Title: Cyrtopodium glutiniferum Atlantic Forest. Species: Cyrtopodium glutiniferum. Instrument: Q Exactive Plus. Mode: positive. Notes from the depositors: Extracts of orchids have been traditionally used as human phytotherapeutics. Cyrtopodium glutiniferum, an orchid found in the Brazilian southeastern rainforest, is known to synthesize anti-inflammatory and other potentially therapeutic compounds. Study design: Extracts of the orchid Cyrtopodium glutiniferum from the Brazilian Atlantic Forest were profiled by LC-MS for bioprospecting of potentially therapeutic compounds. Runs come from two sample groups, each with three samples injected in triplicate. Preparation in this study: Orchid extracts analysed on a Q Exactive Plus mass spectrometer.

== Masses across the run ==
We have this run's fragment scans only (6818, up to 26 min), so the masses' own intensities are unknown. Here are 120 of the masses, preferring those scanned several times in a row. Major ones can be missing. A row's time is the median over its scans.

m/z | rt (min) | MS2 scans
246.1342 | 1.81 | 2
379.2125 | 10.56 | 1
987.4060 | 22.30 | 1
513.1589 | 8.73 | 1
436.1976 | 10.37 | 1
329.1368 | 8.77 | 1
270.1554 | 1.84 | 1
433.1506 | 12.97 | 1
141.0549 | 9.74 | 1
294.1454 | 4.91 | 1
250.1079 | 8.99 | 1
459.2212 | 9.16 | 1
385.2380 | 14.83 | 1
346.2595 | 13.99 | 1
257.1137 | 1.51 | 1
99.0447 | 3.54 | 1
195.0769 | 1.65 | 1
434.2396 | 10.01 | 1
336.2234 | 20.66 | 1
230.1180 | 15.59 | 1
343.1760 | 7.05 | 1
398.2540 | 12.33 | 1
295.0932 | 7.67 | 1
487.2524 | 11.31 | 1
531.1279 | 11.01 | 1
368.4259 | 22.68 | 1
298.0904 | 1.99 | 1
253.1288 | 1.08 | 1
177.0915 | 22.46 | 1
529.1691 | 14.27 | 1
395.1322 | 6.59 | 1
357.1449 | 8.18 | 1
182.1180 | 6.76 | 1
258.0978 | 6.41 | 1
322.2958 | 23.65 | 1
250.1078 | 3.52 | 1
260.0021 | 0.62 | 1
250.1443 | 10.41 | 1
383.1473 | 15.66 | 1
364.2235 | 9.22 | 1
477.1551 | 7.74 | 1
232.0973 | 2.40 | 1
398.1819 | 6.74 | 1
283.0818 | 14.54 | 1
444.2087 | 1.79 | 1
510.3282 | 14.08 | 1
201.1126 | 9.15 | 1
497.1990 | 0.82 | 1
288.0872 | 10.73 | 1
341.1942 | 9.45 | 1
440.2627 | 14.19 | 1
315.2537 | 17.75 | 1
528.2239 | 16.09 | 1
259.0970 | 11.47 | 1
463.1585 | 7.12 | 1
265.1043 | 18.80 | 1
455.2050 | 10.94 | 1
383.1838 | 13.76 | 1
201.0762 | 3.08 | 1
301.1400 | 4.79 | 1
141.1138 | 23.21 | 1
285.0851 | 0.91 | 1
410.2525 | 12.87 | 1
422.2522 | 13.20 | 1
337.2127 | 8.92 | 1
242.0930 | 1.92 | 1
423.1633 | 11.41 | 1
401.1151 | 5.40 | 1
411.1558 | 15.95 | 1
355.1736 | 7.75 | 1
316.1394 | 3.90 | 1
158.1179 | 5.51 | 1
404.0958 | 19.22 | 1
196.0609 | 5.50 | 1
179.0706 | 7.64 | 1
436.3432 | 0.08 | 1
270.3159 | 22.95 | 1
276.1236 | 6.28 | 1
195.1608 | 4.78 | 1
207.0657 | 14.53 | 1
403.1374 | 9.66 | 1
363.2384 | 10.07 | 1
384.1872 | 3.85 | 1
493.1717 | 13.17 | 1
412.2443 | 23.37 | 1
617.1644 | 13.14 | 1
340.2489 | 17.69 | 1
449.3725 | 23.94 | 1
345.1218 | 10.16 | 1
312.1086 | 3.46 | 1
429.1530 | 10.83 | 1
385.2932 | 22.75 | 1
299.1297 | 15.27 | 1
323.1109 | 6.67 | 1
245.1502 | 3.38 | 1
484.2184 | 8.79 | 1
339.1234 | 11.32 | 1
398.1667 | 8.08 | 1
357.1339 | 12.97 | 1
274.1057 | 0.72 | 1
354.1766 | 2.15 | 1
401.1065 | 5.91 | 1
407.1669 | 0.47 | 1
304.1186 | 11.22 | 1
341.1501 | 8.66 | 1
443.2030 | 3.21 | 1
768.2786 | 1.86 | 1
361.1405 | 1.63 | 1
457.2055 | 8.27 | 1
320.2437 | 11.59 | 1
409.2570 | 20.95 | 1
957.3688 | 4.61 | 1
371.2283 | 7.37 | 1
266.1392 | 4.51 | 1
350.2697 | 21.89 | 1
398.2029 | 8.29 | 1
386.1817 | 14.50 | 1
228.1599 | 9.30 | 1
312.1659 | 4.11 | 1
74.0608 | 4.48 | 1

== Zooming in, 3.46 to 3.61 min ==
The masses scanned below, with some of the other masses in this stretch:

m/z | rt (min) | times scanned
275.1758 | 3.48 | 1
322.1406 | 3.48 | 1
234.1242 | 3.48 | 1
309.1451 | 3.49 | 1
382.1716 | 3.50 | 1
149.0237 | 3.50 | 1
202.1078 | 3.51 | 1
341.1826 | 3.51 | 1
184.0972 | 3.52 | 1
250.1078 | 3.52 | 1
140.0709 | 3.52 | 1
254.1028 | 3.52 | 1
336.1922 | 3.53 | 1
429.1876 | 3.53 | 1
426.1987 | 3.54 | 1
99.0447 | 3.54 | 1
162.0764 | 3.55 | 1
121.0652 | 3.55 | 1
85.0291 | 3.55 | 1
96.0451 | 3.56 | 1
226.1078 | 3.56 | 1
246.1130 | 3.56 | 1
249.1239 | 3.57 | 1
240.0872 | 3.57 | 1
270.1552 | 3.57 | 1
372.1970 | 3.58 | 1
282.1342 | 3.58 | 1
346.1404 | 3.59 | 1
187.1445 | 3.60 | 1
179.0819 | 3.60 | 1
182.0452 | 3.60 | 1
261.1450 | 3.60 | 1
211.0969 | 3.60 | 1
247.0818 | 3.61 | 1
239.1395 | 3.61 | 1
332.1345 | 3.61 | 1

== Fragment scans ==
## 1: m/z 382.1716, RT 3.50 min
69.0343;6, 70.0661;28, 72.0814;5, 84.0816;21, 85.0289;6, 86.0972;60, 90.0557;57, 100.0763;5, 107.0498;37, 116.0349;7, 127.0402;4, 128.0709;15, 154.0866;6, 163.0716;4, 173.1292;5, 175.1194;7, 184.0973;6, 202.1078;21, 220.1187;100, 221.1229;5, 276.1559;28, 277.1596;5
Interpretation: C15H28NO10+; most likely C15H27NO10 as [M+H]+. No structure assigned. (p = 0.78).
Peak assignments:
  m/z 220.1187 C9H18NO5+ (loss of C6H10O5)
  m/z 202.1078 C9H16NO4+ (loss of C6H12O6)
  m/z 184.0973 C9H14NO3+ (loss of C6H14O7)
  m/z 154.0866 C8H12NO2+
  m/z 128.0709 C6H10NO2+
  m/z 127.0402 C6H7O3+
  m/z 116.0349 C4H6NO3+
  m/z 107.0498 C7H7O+
  m/z 100.0763 C5H10NO+
  m/z 90.0557 C3H8NO2+
  m/z 86.0972 C5H12N+
  m/z 85.0289 C4H5O2+
  m/z 84.0816 C5H10N+
  m/z 72.0814 C4H10N+
  m/z 70.0661 C4H8N+
  m/z 69.0343 C4H5O+

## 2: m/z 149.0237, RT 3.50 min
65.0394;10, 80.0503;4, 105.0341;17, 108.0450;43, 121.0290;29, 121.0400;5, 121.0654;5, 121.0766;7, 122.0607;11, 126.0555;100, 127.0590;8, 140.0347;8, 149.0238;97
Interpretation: The ion is C8H5O3+. This scan alone may not settle the call.

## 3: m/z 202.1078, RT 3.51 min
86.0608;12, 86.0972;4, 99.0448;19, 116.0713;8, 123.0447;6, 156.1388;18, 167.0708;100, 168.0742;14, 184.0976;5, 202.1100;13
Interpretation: The ion is C9H16NO4+. (p = 0.99).
Peak assignments:
  m/z 202.1100 precursor
  m/z 184.0976 C9H14NO3+ (loss of H2O)
  m/z 167.0708 C9H11O3+ (loss of H2O + NH3)
  m/z 123.0447 C7H7O2+
  m/z 99.0448 C5H7O2+ (loss of C4H9NO2)

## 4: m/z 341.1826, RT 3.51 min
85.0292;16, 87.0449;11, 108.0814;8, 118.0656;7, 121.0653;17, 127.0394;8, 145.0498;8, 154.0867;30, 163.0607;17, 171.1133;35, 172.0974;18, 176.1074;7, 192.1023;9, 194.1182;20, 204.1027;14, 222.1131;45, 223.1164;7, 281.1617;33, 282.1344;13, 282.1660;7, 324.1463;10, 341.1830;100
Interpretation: Neutral losses: C2H4O2 to 281.1617. Small ions: 172.0974 C8H14NO3+, 171.1133 C8H15N2O2+, 163.0607 C6H11O5+, 154.0867 C8H12NO2+, 127.0394 C6H7O3+, 121.0653 C8H9O+, 118.0656 C8H8N+, 108.0814 C7H10N+, 87.0449 C4H7O2+, 85.0292 C4H5O2+. Often a marker: 163.0607 (hexose oxonium); isomers are possible. Tentative formulas, best first: C15H25N4O5+, score 0.46. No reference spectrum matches.

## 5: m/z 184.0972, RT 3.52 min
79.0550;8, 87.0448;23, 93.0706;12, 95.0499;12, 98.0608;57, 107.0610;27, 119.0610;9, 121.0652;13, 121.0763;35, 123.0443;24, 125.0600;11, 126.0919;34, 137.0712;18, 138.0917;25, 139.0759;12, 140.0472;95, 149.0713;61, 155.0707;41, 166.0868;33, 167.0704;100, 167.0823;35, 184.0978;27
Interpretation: The ion is C9H14NO3+. (p = 0.98).
Peak assignments:
  m/z 184.0978 precursor
  m/z 167.0704 C9H11O3+ (loss of NH3)
  m/z 166.0868 C9H12NO2+ (loss of H2O)
  m/z 155.0707 C8H11O3+ (loss of CH3N)
  m/z 140.0472 C7H8O3+•
  m/z 139.0759 C8H11O2+ (loss of CH3NO)
  m/z 138.0917 C8H12NO+ (loss of CH2O2)
  m/z 126.0919 C7H12NO+ (loss of C2H2O2)
  m/z 125.0600 C7H9O2+ (loss of C2H5NO)
  m/z 123.0443 C7H7O2+ (loss of C2H7NO)
  m/z 121.0652 C8H9O+ (loss of CH5NO2)
  m/z 98.0608 C5H8NO+ (loss of C4H6O2)
  m/z 95.0499 C6H7O+ (loss of C3H7NO2)
  m/z 93.0706 C7H9+ (loss of C2H5NO3)
  m/z 87.0448 C4H7O2+ (loss of C5H7NO)
  m/z 79.0550 C6H7+ (loss of C3H7NO3)

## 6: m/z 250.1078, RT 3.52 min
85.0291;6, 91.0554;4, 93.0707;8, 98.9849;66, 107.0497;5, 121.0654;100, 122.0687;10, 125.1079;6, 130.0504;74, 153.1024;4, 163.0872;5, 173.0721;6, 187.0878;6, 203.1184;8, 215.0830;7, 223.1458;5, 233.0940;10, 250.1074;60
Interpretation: Ion formula probably C13H16NO4+. This ion alone may not settle the call. (p = 0.74).
Peak assignments:
  m/z 250.1074 precursor
  m/z 130.0504 C5H8NO3+ (loss of C8H8O)
  m/z 121.0654 C8H9O+ (loss of C5H7NO3)
  m/z 107.0497 C7H7O+ (loss of C6H9NO3)
  m/z 93.0707 C7H9+ (loss of C6H7NO4)
  m/z 91.0554 C7H7+ (loss of C6H9NO4)
  m/z 85.0291 C4H5O2+ (loss of C9H11NO2)

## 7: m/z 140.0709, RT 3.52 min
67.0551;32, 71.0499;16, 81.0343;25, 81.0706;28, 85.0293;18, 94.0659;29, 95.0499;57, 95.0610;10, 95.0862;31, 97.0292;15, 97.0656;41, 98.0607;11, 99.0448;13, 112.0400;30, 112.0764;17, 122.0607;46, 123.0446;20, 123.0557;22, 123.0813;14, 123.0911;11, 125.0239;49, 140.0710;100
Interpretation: The ion is C7H10NO2+. (p = 0.99).
Peak assignments:
  m/z 140.0710 precursor
  m/z 123.0446 C7H7O2+ (loss of NH3)
  m/z 122.0607 C7H8NO+ (loss of H2O)
  m/z 112.0764 C6H10NO+ (loss of CO)
  m/z 112.0400 C5H6NO2+ (loss of C2H4)
  m/z 99.0448 C5H7O2+ (loss of C2H3N)
  m/z 98.0607 C5H8NO+ (loss of C2H2O)
  m/z 97.0656 C6H9O+ (loss of HNCO)
  m/z 97.0292 C5H5O2+ (loss of C2H5N)
  m/z 95.0499 C6H7O+ (loss of CH3NO)
  m/z 94.0659 C6H8N+ (loss of CH2O2)
  m/z 85.0293 C4H5O2+ (loss of C3H5N)
  m/z 81.0706 C6H9+ (loss of CHNO2)
  m/z 81.0343 C5H5O+ (loss of C2H5NO)
  m/z 71.0499 C4H7O+ (loss of C3H3NO)
  m/z 67.0551 C5H7+ (loss of C2H3NO2)

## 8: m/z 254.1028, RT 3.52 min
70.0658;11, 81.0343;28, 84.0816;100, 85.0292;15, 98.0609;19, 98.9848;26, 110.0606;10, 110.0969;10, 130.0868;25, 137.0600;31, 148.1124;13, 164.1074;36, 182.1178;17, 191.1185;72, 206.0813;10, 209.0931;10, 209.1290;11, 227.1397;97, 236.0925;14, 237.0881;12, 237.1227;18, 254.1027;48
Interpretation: C12H16NO5+; most likely C12H15NO5 as [M+H]+. No structure assigned. (p = 0.81).
Peak assignments:
  m/z 254.1027 precursor
  m/z 236.0925 C12H14NO4+ (loss of H2O)
  m/z 182.1178 C10H16NO2+ (loss of C2O3)
  m/z 164.1074 C10H14NO+ (loss of C2H2O4)
  m/z 148.1124 C10H14N+ (loss of C2H2O5)
  m/z 137.0600 C8H9O2+ (loss of C4H7NO3)
  m/z 130.0868 C6H12NO2+ (loss of C6H4O3)
  m/z 110.0969 C7H12N+ (loss of C5H4O5)
  m/z 110.0606 C6H8NO+ (loss of C6H8O4)
  m/z 98.0609 C5H8NO+ (loss of C7H8O4)
  m/z 85.0292 C4H5O2+ (loss of C8H11NO3)
  m/z 84.0816 C5H10N+ (loss of C7H6O5)
  m/z 81.0343 C5H5O+ (loss of C7H11NO4)
  m/z 70.0658 C4H8N+ (loss of C8H8O5)

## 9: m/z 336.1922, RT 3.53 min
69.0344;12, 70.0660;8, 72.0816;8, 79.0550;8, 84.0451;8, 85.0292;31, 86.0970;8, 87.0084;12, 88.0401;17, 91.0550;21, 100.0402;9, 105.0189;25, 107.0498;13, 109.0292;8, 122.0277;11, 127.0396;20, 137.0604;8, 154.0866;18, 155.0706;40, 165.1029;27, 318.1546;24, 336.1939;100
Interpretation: Small ions: 165.1029 C9H13N2O+, 137.0604 C8H9O2+, 127.0396 C6H7O3+, 109.0292 C6H5O2+, 107.0498 C7H7O+, 105.0189 C3H5O4+, 100.0402 C4H6NO2+, 91.0550 C7H7+, 88.0401 C3H6NO2+, 87.0084 C3H3O3+, 86.0970 C5H12N+, 85.0292 C4H5O2+, 84.0451 C4H6NO+, 79.0550 C6H7+, 72.0816 C4H10N+, 70.0660 C4H8N+. Often a marker: 91.0550 (benzyl or tropylium), 86.0970 (leucine or isoleucine immonium), 84.0451 (glutamate or glutamine fragment); isomers are possible. Formula: undetermined. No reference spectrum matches.

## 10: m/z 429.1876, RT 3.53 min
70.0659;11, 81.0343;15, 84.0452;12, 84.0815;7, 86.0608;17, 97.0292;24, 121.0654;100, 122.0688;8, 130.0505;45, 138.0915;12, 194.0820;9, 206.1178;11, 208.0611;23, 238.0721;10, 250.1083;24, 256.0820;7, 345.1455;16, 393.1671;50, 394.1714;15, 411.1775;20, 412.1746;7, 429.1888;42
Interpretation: C19H29N2O9+; most likely C19H28N2O9 as [M+H]+. No structure assigned. (p = 0.97).
Peak assignments:
  m/z 429.1888 precursor
  m/z 411.1775 C19H27N2O8+ (loss of H2O)
  m/z 393.1671 C19H25N2O7+ (loss of 2 H2O)
  m/z 345.1455 C18H21N2O5+
  m/z 256.0820 C11H14NO6+ (loss of C8H15NO3)
  m/z 250.1083 C13H16NO4+ (loss of C6H13NO5)
  m/z 238.0721 C11H12NO5+ (loss of C8H17NO4)
  m/z 208.0611 C10H10NO4+
  m/z 206.1178 C12H16NO2+
  m/z 194.0820 C10H12NO3+
  m/z 138.0915 C8H12NO+
  m/z 130.0505 C5H8NO3+
  m/z 121.0654 C8H9O+
  m/z 97.0292 C5H5O2+
  m/z 86.0608 C4H8NO+
  m/z 84.0815 C5H10N+
  m/z 84.0452 C4H6NO+
  m/z 81.0343 C5H5O+
  m/z 70.0659 C4H8N+

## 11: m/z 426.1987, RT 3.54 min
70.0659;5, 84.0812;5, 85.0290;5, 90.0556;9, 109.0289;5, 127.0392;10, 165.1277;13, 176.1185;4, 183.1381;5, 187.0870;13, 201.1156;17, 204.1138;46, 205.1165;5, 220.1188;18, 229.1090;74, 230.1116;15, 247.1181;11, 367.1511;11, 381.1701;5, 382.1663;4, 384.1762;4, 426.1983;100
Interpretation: Small ions: 109.0289 C6H5O2+, 90.0556 C3H8NO2+, 85.0290 C4H5O2+, 84.0812 C5H10N+, 70.0659 C4H8N+. Formula: undetermined. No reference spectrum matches.

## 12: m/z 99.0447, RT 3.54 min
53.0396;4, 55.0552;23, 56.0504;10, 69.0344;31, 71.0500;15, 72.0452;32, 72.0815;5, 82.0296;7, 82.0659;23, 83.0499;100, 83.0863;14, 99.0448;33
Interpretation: C5H7O2+; most likely C5H6O2 as [M+H]+. No structure assigned.

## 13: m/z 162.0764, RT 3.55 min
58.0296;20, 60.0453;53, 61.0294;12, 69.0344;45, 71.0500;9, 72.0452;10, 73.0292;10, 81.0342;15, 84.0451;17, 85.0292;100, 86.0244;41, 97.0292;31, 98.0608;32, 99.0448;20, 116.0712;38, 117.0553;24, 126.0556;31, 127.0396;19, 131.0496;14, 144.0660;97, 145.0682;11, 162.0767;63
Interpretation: The ion is C6H12NO4+. (p = 1.00).
Peak assignments:
  m/z 162.0767 precursor
  m/z 144.0660 C6H10NO3+ (loss of H2O)
  m/z 127.0396 C6H7O3+ (loss of H2O + NH3)
  m/z 126.0556 C6H8NO2+ (loss of 2 H2O)
  m/z 117.0553 C5H9O3+ (loss of CH3NO)
  m/z 116.0712 C5H10NO2+ (loss of CH2O2)
  m/z 99.0448 C5H7O2+ (loss of CH5NO2)
  m/z 98.0608 C5H8NO+ (loss of CH2O2 + H2O)
  m/z 97.0292 C5H5O2+
  m/z 86.0244 C3H4NO2+ (loss of C3H8O2)
  m/z 85.0292 C4H5O2+ (loss of C2H7NO2)
  m/z 84.0451 C4H6NO+ (loss of C2H6O3)
  m/z 81.0342 C5H5O+
  m/z 73.0292 C3H5O2+ (loss of C3H7NO2)
  m/z 72.0452 C3H6NO+ (loss of C3H6O3)
  m/z 71.0500 C4H7O+ (loss of C2H5NO3)
  m/z 69.0344 C4H5O+ (loss of C2H7NO3)
  m/z 61.0294 C2H5O2+ (loss of C4H7NO2)
  m/z 60.0453 C2H6NO+ (loss of C4H6O3)
  m/z 58.0296 C2H4NO+ (loss of C4H8O3)
Candidates, with the chance of each:
  11% 2-amino-3,4,5,6-tetrahydroxyhexanal, NC(C=O)C(O)C(O)C(O)CO as [M+H-H2O]+
  5% Glucosamine, NC1C(O)OC(CO)C(O)C1O as [M+H-H2O]+
  3% 3-amino-2,3-dideoxy-scyllo-inosose, NC1CC(=O)C(O)C(O)C1O as [M+H]+
  81% none of these

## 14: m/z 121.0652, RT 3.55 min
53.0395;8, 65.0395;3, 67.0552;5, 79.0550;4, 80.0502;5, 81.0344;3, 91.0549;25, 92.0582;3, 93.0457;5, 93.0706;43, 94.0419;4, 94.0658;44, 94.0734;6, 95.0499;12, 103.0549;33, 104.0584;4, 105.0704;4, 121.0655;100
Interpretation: The ion is C8H9O+. (p = 1.00).
Peak assignments:
  m/z 121.0655 precursor
  m/z 103.0549 C8H7+ (loss of H2O)
  m/z 95.0499 C6H7O+ (loss of C2H2)
  m/z 93.0706 C7H9+ (loss of CO)
  m/z 91.0549 C7H7+ (loss of CH2O)
  m/z 81.0344 C5H5O+ (loss of C3H4)
  m/z 79.0550 C6H7+ (loss of C2H2O)
  m/z 67.0552 C5H7+ (loss of C3H2O)
  m/z 65.0395 C5H5+ (loss of C3H4O)
  m/z 53.0395 C4H5+ (loss of C4H4O)

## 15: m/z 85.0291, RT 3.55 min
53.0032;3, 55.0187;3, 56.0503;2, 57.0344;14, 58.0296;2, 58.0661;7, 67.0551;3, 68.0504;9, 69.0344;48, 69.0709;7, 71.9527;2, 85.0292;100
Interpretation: Ion formula probably C4H5O2+.

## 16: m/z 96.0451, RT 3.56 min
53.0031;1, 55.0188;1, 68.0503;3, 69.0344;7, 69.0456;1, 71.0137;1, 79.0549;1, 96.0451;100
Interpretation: Neutral losses: HCN to 69.0344, CO to 68.0503. Small ions: 68.0503 C4H6N+. Formula: undetermined. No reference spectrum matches.

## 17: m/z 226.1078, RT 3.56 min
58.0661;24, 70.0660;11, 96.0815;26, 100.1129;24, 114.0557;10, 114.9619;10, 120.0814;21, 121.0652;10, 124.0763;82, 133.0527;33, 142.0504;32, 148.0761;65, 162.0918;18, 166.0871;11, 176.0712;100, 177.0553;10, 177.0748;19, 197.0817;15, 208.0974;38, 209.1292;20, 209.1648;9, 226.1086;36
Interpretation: C11H16NO4+; most likely C11H15NO4 as [M+H]+. No structure assigned. (p = 0.88).
Peak assignments:
  m/z 226.1086 precursor
  m/z 208.0974 C11H14NO3+ (loss of H2O)
  m/z 197.0817 C10H13O4+ (loss of CH3N)
  m/z 177.0553 C10H9O3+
  m/z 176.0712 C10H10NO2+
  m/z 166.0871 C9H12NO2+ (loss of C2H4O2)
  m/z 162.0918 C10H12NO+ (loss of CH2O2 + H2O)
  m/z 148.0761 C9H10NO+ (loss of C2H6O3)
  m/z 142.0504 C6H8NO3+ (loss of C5H8O)
  m/z 133.0527 C8H7NO+•
  m/z 124.0763 C7H10NO+ (loss of C4H6O3)
  m/z 121.0652 C8H9O+ (loss of C3H7NO3)
  m/z 120.0814 C8H10N+ (loss of C3H6O4)
  m/z 114.0557 C5H8NO2+ (loss of C6H8O2)
  m/z 96.0815 C6H10N+ (loss of C5H6O4)
  m/z 70.0660 C4H8N+ (loss of C7H8O4)
  m/z 58.0661 C3H8N+ (loss of C8H8O4)

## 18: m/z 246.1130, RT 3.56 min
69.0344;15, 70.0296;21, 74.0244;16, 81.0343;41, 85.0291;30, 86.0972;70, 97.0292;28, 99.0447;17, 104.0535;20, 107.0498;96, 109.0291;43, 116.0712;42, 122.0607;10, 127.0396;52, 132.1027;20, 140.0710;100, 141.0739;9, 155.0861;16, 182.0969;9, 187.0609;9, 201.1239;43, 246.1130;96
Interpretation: The ion is C14H16NO3+. (p = 0.97).
Peak assignments:
  m/z 246.1130 precursor
  m/z 182.0969 C13H12N+ (loss of CH2O2 + H2O)
  m/z 155.0861 C12H11+ (loss of C2H5NO3)
  m/z 140.0710 C7H10NO2+ (loss of C7H6O)
  m/z 127.0396 C6H7O3+ (loss of C8H9N)
  m/z 122.0607 C7H8NO+ (loss of C7H8O2)
  m/z 116.0712 C5H10NO2+ (loss of C9H6O)
  m/z 109.0291 C6H5O2+ (loss of C8H11NO)
  m/z 107.0498 C7H7O+ (loss of C7H9NO2)
  m/z 99.0447 C5H7O2+ (loss of C9H9NO)
  m/z 97.0292 C5H5O2+ (loss of C9H11NO)
  m/z 85.0291 C4H5O2+ (loss of C10H11NO)
  m/z 81.0343 C5H5O+ (loss of C9H11NO2)
  m/z 74.0244 C2H4NO2+ (loss of C12H12O)
  m/z 70.0296 C3H4NO+ (loss of C11H12O2)
  m/z 69.0344 C4H5O+ (loss of C10H11NO2)

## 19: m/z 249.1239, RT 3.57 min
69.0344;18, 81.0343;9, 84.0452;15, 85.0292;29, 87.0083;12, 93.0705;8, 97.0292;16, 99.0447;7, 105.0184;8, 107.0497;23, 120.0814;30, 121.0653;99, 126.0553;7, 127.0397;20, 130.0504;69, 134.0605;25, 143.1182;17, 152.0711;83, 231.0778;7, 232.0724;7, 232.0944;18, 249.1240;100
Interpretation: Ion formula probably C13H17N2O3+. (p = 0.79).
Peak assignments:
  m/z 249.1240 precursor
  m/z 152.0711 C8H10NO2+ (loss of C5H7NO)
  m/z 134.0605 C8H8NO+ (loss of C5H9NO2)
  m/z 130.0504 C5H8NO3+ (loss of C8H9N)
  m/z 127.0397 C6H7O3+ (loss of C7H10N2)
  m/z 126.0553 C6H8NO2+ (loss of C7H9NO)
  m/z 121.0653 C8H9O+ (loss of C5H8N2O2)
  m/z 120.0814 C8H10N+ (loss of C5H7NO3)
  m/z 107.0497 C7H7O+ (loss of C6H10N2O2)
  m/z 99.0447 C5H7O2+ (loss of C8H10N2O)
  m/z 97.0292 C5H5O2+ (loss of C8H12N2O)
  m/z 93.0705 C7H9+ (loss of C6H8N2O3)
  m/z 87.0083 C3H3O3+ (loss of C10H14N2)
  m/z 85.0292 C4H5O2+ (loss of C9H12N2O)
  m/z 84.0452 C4H6NO+ (loss of C9H11NO2)
  m/z 81.0343 C5H5O+ (loss of C8H12N2O2)
  m/z 69.0344 C4H5O+ (loss of C9H12N2O2)

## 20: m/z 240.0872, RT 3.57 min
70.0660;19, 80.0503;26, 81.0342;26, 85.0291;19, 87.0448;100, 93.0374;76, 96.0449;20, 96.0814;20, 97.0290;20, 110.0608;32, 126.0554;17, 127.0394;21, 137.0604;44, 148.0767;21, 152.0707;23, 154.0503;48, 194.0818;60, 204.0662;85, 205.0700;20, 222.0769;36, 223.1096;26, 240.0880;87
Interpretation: The ion is C11H14NO5+. (p = 0.99).
Peak assignments:
  m/z 240.0880 precursor
  m/z 222.0769 C11H12NO4+ (loss of H2O)
  m/z 204.0662 C11H10NO3+ (loss of 2 H2O)
  m/z 194.0818 C10H12NO3+ (loss of CH2O2)
  m/z 154.0503 C7H8NO3+ (loss of C4H6O2)
  m/z 152.0707 C8H10NO2+ (loss of C3H4O3)
  m/z 148.0767 C9H10NO+ (loss of C2H4O4)
  m/z 137.0604 C8H9O2+ (loss of C3H5NO3)
  m/z 127.0394 C6H7O3+ (loss of C5H7NO2)
  m/z 126.0554 C6H8NO2+ (loss of C5H6O3)
  m/z 110.0608 C6H8NO+ (loss of C5H6O4)
  m/z 97.0290 C5H5O2+ (loss of C6H9NO3)
  m/z 96.0814 C6H10N+ (loss of C5H4O5)
  m/z 96.0449 C5H6NO+ (loss of C6H8O4)
  m/z 87.0448 C4H7O2+ (loss of C7H7NO3)
  m/z 85.0291 C4H5O2+ (loss of C7H9NO3)
  m/z 81.0342 C5H5O+ (loss of C6H9NO4)
  m/z 80.0503 C5H6N+ (loss of C6H8O5)
  m/z 70.0660 C4H8N+ (loss of C7H6O5)

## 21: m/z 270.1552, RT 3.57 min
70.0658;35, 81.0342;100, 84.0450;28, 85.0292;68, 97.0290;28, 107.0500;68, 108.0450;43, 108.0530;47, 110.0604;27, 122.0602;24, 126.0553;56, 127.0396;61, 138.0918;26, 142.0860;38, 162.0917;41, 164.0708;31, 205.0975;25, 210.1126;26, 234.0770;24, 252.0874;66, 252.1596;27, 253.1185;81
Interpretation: Ion formula probably C10H24NO7+. This ion alone may not settle the call. (p = 0.51).
Peak assignments:
  m/z 127.0396 C6H7O3+
  m/z 107.0500 C7H7O+
  m/z 97.0290 C5H5O2+
  m/z 85.0292 C4H5O2+
  m/z 81.0342 C5H5O+

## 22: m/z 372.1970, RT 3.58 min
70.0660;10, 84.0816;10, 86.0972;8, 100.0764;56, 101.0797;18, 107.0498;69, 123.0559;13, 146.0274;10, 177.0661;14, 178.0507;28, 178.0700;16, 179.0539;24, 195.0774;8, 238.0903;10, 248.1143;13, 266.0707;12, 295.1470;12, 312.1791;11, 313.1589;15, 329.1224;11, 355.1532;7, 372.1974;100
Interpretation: Small ions: 123.0559 C6H7N2O+, 107.0498 C7H7O+, 100.0764 C5H10NO+, 86.0972 C5H12N+, 84.0816 C5H10N+. Formula: undetermined. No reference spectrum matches.

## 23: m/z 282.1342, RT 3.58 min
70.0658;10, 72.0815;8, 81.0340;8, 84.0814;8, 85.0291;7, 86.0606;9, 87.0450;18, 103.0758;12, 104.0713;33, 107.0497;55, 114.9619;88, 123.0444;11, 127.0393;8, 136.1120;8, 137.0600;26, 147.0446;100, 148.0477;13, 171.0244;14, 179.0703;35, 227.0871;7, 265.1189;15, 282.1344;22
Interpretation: The ion is C14H20NO5+. (p = 0.98).
Peak assignments:
  m/z 282.1344 precursor
  m/z 179.0703 C10H11O3+ (loss of C4H9NO2)
  m/z 147.0446 C9H7O2+ (loss of C5H13NO3)
  m/z 137.0600 C8H9O2+ (loss of C6H11NO3)
  m/z 136.1120 C9H14N+ (loss of C5H6O5)
  m/z 127.0393 C6H7O3+ (loss of C8H13NO2)
  m/z 123.0444 C7H7O2+ (loss of C7H13NO3)
  m/z 107.0497 C7H7O+ (loss of C7H13NO4)
  m/z 104.0713 C4H10NO2+ (loss of C10H10O3)
  m/z 103.0758 C5H11O2+ (loss of C9H9NO3)
  m/z 87.0450 C4H7O2+ (loss of C10H13NO3)
  m/z 86.0606 C4H8NO+ (loss of C10H12O4)
  m/z 85.0291 C4H5O2+ (loss of C10H15NO3)
  m/z 84.0814 C5H10N+ (loss of C9H10O5)
  m/z 81.0340 C5H5O+
  m/z 72.0815 C4H10N+
  m/z 70.0658 C4H8N+

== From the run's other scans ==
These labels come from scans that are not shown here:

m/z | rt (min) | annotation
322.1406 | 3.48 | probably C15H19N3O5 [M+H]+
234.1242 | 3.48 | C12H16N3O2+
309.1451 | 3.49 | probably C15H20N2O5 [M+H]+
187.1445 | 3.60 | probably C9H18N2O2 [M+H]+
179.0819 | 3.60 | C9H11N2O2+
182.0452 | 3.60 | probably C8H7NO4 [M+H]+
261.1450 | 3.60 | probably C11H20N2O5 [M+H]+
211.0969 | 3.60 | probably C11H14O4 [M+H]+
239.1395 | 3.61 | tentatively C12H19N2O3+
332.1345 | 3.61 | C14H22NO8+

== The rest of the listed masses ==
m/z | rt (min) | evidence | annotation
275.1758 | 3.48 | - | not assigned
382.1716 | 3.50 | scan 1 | probably C15H27NO10 [M+H]+
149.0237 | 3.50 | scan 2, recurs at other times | probably C8H5O3+ (perhaps background, or a peak's tail)
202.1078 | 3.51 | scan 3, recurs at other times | C9H16NO4+ (perhaps background, or a peak's tail)
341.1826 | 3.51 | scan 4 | not assigned
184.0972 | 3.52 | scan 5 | C9H14NO3+
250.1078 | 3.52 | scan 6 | tentatively C13H16NO4+
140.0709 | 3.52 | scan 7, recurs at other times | C7H10NO2+ (perhaps background, or a peak's tail)
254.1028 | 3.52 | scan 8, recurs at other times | probably C12H15NO5 [M+H]+ (perhaps background, or a peak's tail)
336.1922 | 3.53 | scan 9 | not assigned
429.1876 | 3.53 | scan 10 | probably C19H28N2O9 [M+H]+
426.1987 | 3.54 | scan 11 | not assigned
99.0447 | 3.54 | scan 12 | probably C5H6O2 [M+H]+
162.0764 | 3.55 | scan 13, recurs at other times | C6H12NO4+ (perhaps background, or a peak's tail)
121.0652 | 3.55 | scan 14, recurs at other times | C8H9O+ (perhaps background, or a peak's tail)
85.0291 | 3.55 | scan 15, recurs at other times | tentatively C4H5O2+ (perhaps background, or a peak's tail)
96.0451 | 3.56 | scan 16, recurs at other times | not assigned (perhaps background, or a peak's tail)
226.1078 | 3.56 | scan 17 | probably C11H15NO4 [M+H]+
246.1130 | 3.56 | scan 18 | C14H16NO3+
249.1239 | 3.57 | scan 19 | tentatively C13H17N2O3+
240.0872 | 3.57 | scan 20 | C11H14NO5+
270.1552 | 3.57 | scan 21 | tentatively C10H24NO7+
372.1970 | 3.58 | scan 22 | not assigned
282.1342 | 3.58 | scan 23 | C14H20NO5+
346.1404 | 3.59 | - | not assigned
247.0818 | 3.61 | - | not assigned